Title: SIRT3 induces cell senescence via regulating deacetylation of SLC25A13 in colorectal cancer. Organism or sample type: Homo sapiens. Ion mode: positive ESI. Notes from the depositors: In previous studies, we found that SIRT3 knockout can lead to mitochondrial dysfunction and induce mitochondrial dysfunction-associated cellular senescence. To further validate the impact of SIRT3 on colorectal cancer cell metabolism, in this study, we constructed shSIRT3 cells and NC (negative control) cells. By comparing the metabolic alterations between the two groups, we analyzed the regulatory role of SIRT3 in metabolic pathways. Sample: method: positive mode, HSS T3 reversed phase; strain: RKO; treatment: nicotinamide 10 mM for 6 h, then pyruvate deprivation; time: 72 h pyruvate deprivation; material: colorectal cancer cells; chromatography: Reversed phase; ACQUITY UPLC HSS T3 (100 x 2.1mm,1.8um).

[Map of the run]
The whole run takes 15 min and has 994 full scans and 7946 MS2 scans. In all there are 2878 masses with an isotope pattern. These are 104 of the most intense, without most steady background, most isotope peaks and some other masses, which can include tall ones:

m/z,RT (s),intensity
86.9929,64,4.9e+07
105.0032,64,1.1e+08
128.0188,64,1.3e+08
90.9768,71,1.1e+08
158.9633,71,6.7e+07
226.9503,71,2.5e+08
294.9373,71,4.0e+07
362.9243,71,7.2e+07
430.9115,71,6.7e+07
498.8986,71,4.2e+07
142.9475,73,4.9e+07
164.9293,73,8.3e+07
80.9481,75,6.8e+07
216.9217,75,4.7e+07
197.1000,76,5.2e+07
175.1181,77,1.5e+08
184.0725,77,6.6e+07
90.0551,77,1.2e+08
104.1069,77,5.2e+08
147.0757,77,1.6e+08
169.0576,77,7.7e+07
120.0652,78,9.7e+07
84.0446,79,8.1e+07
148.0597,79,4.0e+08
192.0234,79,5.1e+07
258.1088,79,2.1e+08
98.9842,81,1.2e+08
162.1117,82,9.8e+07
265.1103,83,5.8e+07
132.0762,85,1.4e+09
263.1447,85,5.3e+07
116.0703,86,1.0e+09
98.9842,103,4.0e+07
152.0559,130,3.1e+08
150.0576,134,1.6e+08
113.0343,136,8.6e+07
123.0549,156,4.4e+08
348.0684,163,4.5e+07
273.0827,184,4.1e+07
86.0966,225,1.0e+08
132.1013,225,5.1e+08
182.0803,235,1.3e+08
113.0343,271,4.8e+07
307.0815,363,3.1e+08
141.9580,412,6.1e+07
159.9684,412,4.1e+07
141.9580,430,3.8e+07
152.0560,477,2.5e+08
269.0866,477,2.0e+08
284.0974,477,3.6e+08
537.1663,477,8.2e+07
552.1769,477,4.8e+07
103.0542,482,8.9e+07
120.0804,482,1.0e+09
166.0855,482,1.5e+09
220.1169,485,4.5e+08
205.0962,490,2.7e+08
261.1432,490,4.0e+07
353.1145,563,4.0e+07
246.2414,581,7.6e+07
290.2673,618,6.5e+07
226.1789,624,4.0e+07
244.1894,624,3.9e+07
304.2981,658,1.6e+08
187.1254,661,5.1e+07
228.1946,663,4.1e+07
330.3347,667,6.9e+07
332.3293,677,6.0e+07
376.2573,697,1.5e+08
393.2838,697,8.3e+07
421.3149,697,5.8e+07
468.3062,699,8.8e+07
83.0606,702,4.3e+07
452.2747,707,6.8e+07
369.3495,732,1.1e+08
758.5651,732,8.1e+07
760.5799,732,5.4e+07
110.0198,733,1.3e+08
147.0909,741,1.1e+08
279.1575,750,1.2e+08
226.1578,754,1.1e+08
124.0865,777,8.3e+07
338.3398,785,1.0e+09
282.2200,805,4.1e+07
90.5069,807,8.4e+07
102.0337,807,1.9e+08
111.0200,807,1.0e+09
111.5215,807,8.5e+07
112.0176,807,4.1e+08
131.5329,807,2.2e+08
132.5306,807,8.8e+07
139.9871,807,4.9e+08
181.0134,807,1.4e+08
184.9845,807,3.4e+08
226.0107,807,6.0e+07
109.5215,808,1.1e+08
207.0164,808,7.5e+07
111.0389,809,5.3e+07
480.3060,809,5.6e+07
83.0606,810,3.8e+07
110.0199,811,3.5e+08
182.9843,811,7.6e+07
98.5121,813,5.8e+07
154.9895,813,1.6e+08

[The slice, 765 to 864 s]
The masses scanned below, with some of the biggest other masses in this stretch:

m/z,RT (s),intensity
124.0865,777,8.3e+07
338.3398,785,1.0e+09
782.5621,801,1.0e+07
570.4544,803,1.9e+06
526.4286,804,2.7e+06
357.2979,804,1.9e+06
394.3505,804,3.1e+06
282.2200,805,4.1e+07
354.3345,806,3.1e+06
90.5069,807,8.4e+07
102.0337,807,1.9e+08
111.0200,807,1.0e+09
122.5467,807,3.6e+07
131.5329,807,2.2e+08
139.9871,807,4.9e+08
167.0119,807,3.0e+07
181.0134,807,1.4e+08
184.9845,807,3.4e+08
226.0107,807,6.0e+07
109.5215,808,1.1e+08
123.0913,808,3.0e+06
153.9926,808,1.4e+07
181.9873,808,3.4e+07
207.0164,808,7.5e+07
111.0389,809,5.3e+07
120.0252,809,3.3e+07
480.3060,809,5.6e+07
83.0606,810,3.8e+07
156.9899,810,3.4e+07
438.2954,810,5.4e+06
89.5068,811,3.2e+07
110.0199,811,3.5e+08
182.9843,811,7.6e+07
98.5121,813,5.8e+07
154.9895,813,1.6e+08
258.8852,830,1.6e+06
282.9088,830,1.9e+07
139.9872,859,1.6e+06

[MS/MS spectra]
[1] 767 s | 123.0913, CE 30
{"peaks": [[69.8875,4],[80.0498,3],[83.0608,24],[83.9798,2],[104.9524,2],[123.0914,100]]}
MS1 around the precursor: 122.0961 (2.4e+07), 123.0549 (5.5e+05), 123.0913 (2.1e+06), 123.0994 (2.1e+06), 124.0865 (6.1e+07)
Small ions: 83.0608 C4H7N2+, 80.0498 C5H6N+. Formula candidates: C7H11N2+ 0.38. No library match. The spectrum may be mixed.

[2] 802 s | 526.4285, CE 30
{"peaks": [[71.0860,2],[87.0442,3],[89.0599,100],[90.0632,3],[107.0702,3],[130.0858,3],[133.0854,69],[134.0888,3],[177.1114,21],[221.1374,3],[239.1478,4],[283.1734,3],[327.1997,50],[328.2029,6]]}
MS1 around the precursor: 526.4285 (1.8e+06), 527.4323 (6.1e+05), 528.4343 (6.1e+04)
Likely formula C27H56O8 ([M+NH4]+, ion C27H60NO8+). Confidence 0.99.
Possible structures for C27H56O8 [M+NH4]+ (probability): CCCCCCCCCCCCCOCCOCCOCCOCCOCCOCCOCCO: 19%; CCCCCCCCCCCC(C)OCCOCCOCCOCCOCCOCCOCCO (in silico): 10%; not listed: 71%

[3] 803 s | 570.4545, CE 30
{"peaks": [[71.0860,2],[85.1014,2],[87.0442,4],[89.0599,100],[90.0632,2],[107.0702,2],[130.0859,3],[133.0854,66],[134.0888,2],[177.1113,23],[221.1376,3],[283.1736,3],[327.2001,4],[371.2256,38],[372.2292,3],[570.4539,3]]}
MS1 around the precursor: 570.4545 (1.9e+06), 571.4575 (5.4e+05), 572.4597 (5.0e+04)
Likely formula C29H60O9 ([M+NH4]+, ion C29H64NO9+). Confidence 0.96.
Possible structures for C29H60O9 [M+NH4]+ (probability): CCCCCCCCCCCC(C)OCCOCCOCCOCCOCCOCCOCCOCCO: 26%; CCCCCCCCCCCCCOCCOCCOCCOCCOCCOCCOCCOCCO: 14%; CCCCCCCCCCC(CC)OCCOCCOCCOCCOCCOCCOCCOCCO (in silico): 4%; CCCCCCC(CCCCCC)OCCOCCOCCOCCOCCOCCOCCOCCO (in silico): 3%; not listed: 53%

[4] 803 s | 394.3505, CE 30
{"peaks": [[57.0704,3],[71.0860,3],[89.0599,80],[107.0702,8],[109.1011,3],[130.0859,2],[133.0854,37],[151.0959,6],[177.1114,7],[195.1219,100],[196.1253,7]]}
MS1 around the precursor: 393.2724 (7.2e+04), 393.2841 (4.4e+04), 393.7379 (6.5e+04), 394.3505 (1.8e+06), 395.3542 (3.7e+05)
Assigned ions: 195.1219 C8H19O5+, 151.0959 C6H15O4+, 107.0702 C4H11O3+. Likely formula C21H44O5 ([M+NH4]+, ion C21H48NO5+). Confidence 0.98. Likely class: Organooxygen compounds.
Possible structures for C21H44O5 [M+NH4]+ (probability): 2-[2-[2-(2-tridecoxyethoxy)ethoxy]ethoxy]ethanol, CCCCCCCCCCCCCOCCOCCOCCOCCO: 13%; 2-[2-[2-(2-tridecan-7-yloxyethoxy)ethoxy]ethoxy]ethanol, CCCCCCC(CCCCCC)OCCOCCOCCOCCO: 6%; CCCCCCCCCCCC(C)OCCOCCOCCOCCO (in silico): 4%; not listed: 77%

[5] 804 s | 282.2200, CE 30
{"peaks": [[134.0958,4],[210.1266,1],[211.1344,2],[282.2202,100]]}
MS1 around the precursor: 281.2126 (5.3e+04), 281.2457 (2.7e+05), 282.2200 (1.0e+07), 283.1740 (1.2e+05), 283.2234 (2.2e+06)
Peaks explained: 210.1266 C15H16N+, 134.0958 C9H12N+. The ion is C20H28N+. Confidence 0.99.

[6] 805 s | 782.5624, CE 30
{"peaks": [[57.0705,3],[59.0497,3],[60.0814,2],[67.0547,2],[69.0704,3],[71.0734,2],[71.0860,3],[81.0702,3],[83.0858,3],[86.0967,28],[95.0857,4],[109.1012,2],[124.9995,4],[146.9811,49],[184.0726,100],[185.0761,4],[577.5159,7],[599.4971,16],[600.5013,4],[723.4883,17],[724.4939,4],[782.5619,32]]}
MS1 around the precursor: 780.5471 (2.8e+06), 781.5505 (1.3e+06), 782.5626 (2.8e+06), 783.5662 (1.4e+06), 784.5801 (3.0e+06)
The ion is C42H82NNaO8P+. Confidence 0.95.

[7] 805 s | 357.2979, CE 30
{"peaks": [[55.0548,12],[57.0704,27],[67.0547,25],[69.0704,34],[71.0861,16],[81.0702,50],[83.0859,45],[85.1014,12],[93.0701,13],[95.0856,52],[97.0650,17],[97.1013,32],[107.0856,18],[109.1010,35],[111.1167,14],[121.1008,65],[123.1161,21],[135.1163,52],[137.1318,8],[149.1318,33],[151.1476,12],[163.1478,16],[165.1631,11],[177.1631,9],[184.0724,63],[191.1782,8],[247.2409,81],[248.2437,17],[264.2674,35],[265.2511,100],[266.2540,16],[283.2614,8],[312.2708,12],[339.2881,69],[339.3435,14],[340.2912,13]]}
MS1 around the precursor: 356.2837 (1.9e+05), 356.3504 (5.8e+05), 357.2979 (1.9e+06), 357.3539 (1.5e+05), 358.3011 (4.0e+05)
Lipid MG 18:1 (C21H40O4, [M+H]+), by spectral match.

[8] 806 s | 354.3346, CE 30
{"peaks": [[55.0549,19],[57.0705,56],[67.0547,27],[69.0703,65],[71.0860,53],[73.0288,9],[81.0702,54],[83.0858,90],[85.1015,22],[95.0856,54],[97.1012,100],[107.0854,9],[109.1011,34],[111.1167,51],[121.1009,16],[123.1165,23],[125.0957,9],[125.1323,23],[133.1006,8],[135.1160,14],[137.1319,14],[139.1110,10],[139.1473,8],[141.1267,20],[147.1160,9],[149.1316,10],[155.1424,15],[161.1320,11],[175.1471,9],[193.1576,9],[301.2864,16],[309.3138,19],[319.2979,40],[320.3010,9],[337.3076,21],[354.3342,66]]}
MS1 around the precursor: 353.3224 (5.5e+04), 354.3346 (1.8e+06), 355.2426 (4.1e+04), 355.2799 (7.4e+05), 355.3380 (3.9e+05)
The ion is C22H44NO2+. Confidence 1.00.

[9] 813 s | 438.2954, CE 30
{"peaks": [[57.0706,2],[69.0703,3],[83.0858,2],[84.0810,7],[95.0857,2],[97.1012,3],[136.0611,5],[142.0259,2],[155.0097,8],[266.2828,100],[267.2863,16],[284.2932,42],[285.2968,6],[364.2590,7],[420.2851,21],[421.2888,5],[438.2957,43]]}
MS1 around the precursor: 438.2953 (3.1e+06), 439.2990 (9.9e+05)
Losses: H2O (water) to 420.2851. Lipid LPE O-16:1 (C21H44NO6P, [M+H]+), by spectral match. The chain is known only by its carbons and double bonds.

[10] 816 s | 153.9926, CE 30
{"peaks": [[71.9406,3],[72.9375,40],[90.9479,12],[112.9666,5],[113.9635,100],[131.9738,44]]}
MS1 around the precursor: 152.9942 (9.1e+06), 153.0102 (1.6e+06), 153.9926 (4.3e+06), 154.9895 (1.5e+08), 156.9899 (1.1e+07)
Likely inorganic or metal-containing ion. Confidence 0.80.

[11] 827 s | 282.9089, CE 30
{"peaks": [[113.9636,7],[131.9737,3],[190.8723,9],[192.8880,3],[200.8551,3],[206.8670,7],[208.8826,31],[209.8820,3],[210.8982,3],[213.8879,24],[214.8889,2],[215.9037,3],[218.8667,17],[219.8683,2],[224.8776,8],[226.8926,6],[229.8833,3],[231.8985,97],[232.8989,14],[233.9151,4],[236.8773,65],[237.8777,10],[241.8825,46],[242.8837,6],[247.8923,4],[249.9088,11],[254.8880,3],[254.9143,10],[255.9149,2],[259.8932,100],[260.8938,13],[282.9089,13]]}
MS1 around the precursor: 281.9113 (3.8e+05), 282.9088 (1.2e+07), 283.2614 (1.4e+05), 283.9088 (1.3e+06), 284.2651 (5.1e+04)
Likely inorganic or metal-containing ion. Confidence 0.80.

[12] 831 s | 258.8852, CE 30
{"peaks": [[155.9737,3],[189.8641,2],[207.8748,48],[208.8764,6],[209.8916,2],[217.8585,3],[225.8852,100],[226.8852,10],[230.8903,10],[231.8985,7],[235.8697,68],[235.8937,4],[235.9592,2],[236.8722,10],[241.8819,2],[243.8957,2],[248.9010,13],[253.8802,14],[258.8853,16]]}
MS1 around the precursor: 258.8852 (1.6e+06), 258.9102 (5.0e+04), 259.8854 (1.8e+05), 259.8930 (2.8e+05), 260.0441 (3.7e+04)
Likely iron adduct ion: Fe2C4H5NO5+. Confidence 0.76.

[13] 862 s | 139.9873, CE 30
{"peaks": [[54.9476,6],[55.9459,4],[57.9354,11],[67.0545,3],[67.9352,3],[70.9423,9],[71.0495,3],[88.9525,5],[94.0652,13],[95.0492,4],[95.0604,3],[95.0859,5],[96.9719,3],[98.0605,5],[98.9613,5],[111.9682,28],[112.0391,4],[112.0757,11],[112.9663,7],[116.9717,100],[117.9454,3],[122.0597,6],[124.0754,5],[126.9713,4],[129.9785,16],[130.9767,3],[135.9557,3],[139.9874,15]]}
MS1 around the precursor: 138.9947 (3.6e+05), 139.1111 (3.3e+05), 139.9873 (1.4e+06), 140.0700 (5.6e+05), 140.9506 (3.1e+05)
Likely inorganic or metal-containing ion. This scan alone may not settle the call. Confidence 0.78.

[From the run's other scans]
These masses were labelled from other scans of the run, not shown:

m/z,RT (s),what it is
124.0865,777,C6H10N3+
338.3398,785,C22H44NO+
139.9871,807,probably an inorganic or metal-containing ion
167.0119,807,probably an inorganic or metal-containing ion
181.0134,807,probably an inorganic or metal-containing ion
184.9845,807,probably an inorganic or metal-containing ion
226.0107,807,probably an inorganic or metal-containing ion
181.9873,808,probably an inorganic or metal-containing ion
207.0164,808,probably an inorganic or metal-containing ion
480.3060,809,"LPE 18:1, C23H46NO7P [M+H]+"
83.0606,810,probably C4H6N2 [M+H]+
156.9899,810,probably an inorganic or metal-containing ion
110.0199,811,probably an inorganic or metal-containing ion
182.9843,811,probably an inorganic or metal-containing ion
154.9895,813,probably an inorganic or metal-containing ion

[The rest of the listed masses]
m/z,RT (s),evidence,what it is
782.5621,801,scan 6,C42H82NNaO8P+
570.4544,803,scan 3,"probably C29H60O9 [M+NH4]+, in a PEG-type series, so probably a contaminant"
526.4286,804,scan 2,"probably C27H56O8 [M+NH4]+, in a PEG-type series, so probably a contaminant"
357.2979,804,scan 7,"putatively MG 18:1, C21H40O4 [M+H]+"
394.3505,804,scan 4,"probably C21H44O5 [M+NH4]+, in a PEG-type series, so probably a contaminant"
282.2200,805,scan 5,C20H28N+
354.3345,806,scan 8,C22H44NO2+
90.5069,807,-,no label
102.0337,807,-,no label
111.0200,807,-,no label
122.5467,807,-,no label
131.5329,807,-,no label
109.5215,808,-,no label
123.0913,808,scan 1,no label
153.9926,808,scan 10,probably an inorganic or metal-containing ion
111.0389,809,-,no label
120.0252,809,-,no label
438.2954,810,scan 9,"putatively LPE O-16:1, C21H44NO6P [M+H]+"
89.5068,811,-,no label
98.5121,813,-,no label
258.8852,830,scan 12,probably an iron adduct ion
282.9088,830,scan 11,probably an inorganic or metal-containing ion
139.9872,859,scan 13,probably an inorganic or metal-containing ion